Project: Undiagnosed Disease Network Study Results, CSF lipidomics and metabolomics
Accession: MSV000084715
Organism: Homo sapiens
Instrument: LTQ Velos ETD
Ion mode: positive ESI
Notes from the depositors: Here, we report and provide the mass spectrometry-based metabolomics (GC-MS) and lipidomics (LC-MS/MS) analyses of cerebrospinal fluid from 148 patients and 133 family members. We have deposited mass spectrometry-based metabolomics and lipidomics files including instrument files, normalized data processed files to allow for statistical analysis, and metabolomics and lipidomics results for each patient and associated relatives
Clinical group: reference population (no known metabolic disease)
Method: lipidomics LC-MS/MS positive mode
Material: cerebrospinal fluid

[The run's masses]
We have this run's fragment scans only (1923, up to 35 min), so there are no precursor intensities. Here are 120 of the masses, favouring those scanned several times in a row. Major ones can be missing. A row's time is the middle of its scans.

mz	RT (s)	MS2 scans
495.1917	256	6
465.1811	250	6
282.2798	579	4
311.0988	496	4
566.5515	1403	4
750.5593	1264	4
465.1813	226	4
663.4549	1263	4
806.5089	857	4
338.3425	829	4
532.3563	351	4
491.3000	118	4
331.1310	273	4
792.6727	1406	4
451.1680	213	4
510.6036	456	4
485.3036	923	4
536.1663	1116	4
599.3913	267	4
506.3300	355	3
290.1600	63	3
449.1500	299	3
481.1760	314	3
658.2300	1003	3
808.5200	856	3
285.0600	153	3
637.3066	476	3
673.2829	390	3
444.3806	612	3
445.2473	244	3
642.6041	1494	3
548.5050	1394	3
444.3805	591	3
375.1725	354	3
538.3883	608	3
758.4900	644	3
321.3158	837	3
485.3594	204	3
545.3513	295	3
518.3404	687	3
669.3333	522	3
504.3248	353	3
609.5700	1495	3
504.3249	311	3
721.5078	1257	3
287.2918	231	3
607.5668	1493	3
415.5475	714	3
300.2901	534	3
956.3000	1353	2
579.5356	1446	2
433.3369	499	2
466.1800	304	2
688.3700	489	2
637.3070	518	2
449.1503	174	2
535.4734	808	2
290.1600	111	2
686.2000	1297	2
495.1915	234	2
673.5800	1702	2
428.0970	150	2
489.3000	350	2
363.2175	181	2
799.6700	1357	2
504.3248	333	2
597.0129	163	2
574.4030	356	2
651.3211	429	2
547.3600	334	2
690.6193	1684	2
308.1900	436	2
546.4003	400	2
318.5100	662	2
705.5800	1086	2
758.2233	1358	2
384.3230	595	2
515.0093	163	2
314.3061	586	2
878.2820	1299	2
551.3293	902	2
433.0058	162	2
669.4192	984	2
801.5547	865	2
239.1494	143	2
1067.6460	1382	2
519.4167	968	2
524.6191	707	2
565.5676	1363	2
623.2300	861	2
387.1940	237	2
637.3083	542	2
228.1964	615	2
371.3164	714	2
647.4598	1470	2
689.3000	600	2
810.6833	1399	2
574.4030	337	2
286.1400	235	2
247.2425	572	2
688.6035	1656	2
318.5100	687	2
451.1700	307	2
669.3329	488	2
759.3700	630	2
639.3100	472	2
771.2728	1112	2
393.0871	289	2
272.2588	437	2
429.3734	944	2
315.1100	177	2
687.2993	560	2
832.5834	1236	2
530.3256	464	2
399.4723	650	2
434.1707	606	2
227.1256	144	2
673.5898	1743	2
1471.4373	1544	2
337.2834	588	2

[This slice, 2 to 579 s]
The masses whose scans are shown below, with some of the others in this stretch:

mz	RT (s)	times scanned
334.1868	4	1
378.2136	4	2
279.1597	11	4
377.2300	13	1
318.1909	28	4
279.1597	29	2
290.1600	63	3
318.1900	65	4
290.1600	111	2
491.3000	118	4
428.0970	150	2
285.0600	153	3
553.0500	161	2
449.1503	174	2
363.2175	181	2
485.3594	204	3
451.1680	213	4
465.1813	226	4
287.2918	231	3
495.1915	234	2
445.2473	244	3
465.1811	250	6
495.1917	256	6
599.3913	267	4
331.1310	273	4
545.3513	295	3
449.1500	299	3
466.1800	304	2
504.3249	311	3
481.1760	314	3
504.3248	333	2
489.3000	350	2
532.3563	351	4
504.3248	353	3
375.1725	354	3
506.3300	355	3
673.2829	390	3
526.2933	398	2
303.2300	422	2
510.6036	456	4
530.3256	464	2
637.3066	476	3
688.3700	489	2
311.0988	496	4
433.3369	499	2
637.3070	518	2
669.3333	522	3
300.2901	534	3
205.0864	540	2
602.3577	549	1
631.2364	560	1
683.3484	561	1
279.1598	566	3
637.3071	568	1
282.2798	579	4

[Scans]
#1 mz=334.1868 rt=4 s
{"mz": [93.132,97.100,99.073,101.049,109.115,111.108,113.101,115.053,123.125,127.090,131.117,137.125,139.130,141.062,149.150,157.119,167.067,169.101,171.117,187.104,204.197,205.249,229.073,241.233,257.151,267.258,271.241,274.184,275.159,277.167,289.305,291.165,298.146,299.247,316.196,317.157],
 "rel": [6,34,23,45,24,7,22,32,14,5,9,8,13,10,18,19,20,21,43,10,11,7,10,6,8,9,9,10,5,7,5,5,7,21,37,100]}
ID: Small ions: 171.117 C13H15+, 169.101 C13H13+.

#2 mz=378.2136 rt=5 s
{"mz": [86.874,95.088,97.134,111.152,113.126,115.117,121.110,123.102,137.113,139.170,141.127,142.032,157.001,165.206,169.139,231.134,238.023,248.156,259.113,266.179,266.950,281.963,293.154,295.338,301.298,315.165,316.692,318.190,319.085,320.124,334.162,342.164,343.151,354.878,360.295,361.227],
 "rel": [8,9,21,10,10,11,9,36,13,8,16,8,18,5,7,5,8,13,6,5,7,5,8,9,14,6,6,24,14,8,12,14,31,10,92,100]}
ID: Best ion formula, uncertain: C17H32NO8+. A better scan would help confirm this. Some main peaks are unassigned, so the spectrum may be mixed.

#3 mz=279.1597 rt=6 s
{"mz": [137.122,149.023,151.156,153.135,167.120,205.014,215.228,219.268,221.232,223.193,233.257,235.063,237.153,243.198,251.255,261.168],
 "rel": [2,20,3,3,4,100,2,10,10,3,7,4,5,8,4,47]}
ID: Ion formula C16H23O4+; adduct and structure open. A better scan would help confirm this. Some main peaks are unassigned, so the spectrum may be mixed.

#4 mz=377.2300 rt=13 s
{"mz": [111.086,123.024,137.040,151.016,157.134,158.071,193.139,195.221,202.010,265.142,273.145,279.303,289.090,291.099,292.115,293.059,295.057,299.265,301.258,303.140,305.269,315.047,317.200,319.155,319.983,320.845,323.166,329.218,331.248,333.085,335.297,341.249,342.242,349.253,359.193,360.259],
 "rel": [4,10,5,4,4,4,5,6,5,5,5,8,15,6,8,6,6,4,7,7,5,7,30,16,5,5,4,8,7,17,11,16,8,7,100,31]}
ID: Best ion formula, uncertain: C20H34NaO5+. A better scan would help confirm this. Some main peaks are unassigned, so the spectrum may be mixed.

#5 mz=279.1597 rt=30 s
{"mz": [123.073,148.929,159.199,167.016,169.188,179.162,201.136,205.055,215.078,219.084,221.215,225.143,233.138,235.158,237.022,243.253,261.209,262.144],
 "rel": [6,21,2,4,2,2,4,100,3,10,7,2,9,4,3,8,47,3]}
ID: Best ion formula, uncertain: C16H23O4+. A better scan would help confirm this. Some main peaks are unassigned, so the spectrum may be mixed.

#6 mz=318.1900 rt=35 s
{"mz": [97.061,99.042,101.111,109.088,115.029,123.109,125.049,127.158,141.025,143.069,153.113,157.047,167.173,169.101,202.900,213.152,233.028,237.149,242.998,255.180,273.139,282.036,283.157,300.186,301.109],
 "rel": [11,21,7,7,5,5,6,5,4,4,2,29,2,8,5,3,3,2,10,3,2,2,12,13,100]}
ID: Ion formula C15H28NO6+; adduct and structure open. A better scan would help confirm this. Some main peaks are unassigned, so the spectrum may be mixed.

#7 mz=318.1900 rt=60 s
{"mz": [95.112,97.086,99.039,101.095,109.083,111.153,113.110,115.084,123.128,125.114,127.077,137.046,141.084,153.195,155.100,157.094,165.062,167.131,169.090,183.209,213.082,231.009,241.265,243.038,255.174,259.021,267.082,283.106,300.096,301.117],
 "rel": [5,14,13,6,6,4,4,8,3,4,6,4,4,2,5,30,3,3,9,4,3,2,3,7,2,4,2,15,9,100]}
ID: Ion formula C15H28NO6+; adduct and structure open. A better scan would help confirm this. Some main peaks are unassigned, so the spectrum may be mixed.

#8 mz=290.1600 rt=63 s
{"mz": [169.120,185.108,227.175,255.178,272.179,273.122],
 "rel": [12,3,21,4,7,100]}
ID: Ion formula C13H24NO6+; adduct and structure open. A better scan would help confirm this.

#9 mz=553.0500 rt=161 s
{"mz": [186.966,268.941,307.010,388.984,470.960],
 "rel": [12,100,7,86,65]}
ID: Reads as inorganic or metal-containing ion. Estimated probability 0.65.

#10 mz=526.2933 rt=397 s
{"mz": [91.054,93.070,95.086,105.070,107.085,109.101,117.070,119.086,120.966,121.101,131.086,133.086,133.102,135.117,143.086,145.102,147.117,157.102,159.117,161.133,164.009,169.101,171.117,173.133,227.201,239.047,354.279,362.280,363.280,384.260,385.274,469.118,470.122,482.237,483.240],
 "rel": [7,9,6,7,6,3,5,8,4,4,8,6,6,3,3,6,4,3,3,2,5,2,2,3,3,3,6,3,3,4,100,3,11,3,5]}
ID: lysophosphatidylethanolamine; LPE 22:6; C27H44NO7P; [M+H]+. The chain is known only by its carbons and double bonds.
Peak assignments:
  91.054: C7H7+
  93.070: C7H9+
  95.086: C7H11+
  105.070: C8H9+
  107.085: C8H11+
  117.070: C9H9+
  119.086: C9H11+
  121.101: C9H13+
  131.086: C10H11+
  133.102: C10H13+
  145.102: C11H13+
  385.274: C25H37O3+

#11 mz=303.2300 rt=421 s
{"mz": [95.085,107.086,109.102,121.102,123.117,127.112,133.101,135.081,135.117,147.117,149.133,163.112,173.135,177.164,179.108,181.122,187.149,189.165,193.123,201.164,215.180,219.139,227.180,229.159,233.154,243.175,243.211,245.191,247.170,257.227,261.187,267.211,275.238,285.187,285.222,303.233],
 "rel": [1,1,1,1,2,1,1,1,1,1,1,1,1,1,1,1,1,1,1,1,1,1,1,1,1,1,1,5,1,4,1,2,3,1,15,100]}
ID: Best ion formula, uncertain: C20H31O2+. Estimated probability 0.80.
Peak assignments:
  95.085: C7H11+
  107.086: C8H11+
  109.102: C8H13+
  121.102: C9H13+
  123.117: C9H15+
  127.112: C8H15O+
  133.101: C10H13+
  135.081: C9H11O+
  135.117: C10H15+
  147.117: C11H15+
  149.133: C11H17+
  163.112: C11H15O+
  177.164: C13H21+
  179.108: C11H15O2+
  181.122: C11H17O2+
  187.149: C14H19+
  189.165: C14H21+
  193.123: C12H17O2+
  201.164: C15H21+
  215.180: C16H23+ loss of C4H8O2
  219.139: C14H19O2+ loss of C6H12
  227.180: C17H23+ loss of C3H8O2
  229.159: C16H21O+ loss of C4H10O
  233.154: C15H21O2+ loss of C5H10
  243.175: C17H23O+ loss of C3H8O
  243.211: C18H27+ loss of C2H4O2
  245.191: C17H25O+ loss of C3H6O
  247.170: C16H23O2+ loss of C4H8
  257.227: C19H29+ loss of CH2O2
  267.211: C20H27+ loss of 2 H2O
  275.238: C19H31O+ loss of CO
  285.222: C20H29O+ loss of H2O
  303.233: C20H31O2+ precursor

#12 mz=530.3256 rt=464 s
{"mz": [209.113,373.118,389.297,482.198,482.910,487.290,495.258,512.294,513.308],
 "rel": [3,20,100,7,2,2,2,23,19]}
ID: Ion formula C27H49NO7P+; adduct and structure open. A better scan would help confirm this. Estimated probability 0.98.

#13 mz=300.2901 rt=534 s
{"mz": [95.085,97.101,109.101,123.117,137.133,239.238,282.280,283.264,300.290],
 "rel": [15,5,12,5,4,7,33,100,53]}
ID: [M+H]+ of C18H37NO2; probably Palmitoylethanolamide, CCCCCCCCCCCCCCCC(=O)NCCO or a near isomer. Estimated probability 0.74.
Peak assignments:
  95.085: C7H11+
  97.101: C7H13+
  109.101: C8H13+
  123.117: C9H15+
  239.238: C16H31O+ loss of C2H7NO
  282.280: C18H36NO+ loss of H2O
  283.264: C18H35O2+ loss of NH3
  300.290: C18H38NO2+ precursor

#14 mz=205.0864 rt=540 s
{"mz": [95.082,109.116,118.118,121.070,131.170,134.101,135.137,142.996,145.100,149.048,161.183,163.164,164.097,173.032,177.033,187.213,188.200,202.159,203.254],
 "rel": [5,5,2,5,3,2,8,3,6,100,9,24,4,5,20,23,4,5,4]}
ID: Best ion formula, uncertain: C12H13O3+. A better scan would help confirm this. Some main peaks are unassigned, so the spectrum may be mixed.

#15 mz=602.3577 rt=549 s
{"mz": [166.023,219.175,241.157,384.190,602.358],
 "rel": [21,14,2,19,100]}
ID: [M+Na]+ of C34H49N3O5, probably Cn1c(=O)n(Cc2cc(C(C)(C)C)c(O)c(C(C)(C)C)c2)c(=O)n(Cc2cc(C(C)(C)C)c(O)c(C(C)(C)C)c2)c1=O. Estimated probability 0.77. Likely class: Benzene and substituted derivatives.
Peak assignments:
  166.023: C4H5N3NaO3+
  219.175: C15H23O+ (piece *Cc1cc(C(C)(C)C)c(O)c(C(C)(C)C)c1)
  241.157: C15H22NaO+
  384.190: C19H27N3NaO4+
  602.358: C34H49N3NaO5+ precursor
Ranked candidates for C34H49N3O5 [M+Na]+:
  Cn1c(=O)n(Cc2cc(C(C)(C)C)c(O)c(C(C)(C)C)c2)c(=O)n(Cc2cc(C(C)(C)C)c(O)c(C(C)(C)C)c2)c1=O: 0.77
  not listed: 0.23

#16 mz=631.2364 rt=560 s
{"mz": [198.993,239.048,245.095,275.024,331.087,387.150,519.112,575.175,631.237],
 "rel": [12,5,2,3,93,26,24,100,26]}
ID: Neutral losses: C4H8 to 575.175. Tentative formulas, best first: C36H41O6P2+, score 0.11.

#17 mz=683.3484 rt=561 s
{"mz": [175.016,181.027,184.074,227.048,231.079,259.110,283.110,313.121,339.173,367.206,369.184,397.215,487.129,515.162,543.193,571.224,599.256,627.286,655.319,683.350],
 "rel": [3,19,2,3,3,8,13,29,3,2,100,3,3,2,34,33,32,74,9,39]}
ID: Best ion formula, uncertain: C35H57O9P2+. Another ion of the same compound would help confirm this. Estimated probability 0.72.
Peak assignments:
  181.027: C5H10O5P+
  259.110: C12H20O4P+
  283.110: C14H20O4P+
  313.121: C15H22O5P+
  369.184: C19H30O5P+
  543.193: C25H37O9P2+
  571.224: C27H41O9P2+
  599.256: C29H45O9P2+ loss of C6H12
  627.286: C31H49O9P2+ loss of C4H8
  655.319: C33H53O9P2+ loss of C2H4
  683.350: C35H57O9P2+ precursor

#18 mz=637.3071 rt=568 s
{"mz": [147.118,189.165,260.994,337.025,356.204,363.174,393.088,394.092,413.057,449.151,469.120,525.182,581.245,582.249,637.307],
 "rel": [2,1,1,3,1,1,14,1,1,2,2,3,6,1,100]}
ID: Neutral losses: C4H8 to 581.245. Small ions: 147.118 C11H15+.

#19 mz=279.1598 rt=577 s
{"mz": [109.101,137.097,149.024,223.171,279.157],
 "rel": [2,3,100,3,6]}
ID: [M+H]+ of C16H22O4; a weak lead is Dibutyl phthalate, CCCCOC(=O)c1ccccc1C(=O)OCCCC or something close to it. Estimated probability 0.51. Likely class: Benzene and substituted derivatives.
Peak assignments:
  149.024: C8H5O3+
  279.157: C16H23O4+ precursor

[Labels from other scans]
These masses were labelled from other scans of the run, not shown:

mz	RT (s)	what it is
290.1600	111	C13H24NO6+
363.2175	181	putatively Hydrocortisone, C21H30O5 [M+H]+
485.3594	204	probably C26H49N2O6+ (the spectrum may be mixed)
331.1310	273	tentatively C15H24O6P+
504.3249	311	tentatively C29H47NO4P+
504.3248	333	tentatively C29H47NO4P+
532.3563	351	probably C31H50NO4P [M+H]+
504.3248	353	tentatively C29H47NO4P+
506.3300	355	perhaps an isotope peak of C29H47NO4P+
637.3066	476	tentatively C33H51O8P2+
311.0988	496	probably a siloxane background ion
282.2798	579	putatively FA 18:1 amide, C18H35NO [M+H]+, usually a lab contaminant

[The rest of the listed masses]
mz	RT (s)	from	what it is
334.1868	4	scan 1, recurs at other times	unknown (perhaps background, or a peak's tail)
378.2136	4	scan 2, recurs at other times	tentatively C17H32NO8+ (the spectrum may be mixed) (perhaps background, or a peak's tail)
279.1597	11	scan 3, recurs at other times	probably C16H23O4+ (the spectrum may be mixed) (perhaps background, or a peak's tail)
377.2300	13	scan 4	tentatively C20H34NaO5+ (the spectrum may be mixed)
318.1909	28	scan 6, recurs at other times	probably C15H28NO6+ (the spectrum may be mixed) (perhaps background, or a peak's tail)
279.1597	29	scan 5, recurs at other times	tentatively C16H23O4+ (the spectrum may be mixed) (perhaps background, or a peak's tail)
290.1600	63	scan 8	probably C13H24NO6+
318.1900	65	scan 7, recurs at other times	probably C15H28NO6+ (the spectrum may be mixed) (perhaps background, or a peak's tail)
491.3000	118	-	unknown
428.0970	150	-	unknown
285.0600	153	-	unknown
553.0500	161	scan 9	probably an inorganic or metal-containing ion
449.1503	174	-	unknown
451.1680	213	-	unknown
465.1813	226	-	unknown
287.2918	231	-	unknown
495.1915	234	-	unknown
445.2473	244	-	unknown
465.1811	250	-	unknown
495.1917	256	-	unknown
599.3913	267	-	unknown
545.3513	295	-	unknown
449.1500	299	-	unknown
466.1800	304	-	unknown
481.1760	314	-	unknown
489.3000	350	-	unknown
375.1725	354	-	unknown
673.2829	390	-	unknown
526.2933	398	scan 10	LPE 22:6, C27H44NO7P [M+H]+
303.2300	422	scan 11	tentatively C20H31O2+
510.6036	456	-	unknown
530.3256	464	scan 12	probably C27H49NO7P+
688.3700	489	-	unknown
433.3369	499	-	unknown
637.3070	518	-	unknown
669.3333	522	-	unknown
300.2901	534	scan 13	likely Palmitoylethanolamide or an isomer, C18H37NO2 [M+H]+
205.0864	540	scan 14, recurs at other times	tentatively C12H13O3+ (the spectrum may be mixed) (perhaps background, or a peak's tail)
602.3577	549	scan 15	likely Cn1c(=O)n(Cc2cc(C(C)(C)C)c(O)c(C(C)(C)C)c2)c(=O)n(Cc2cc(C(C)(C)C)c(O)c(C(C)(C)C)c2)c1=O, C34H49N3O5 [M+Na]+, usually a lab contaminant
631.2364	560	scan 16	unknown
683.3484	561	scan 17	tentatively C35H57O9P2+
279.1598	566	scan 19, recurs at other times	tentatively Dibutyl phthalate or an isomer, C16H22O4 [M+H]+, usually a lab contaminant (perhaps background, or a peak's tail)
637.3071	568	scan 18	unknown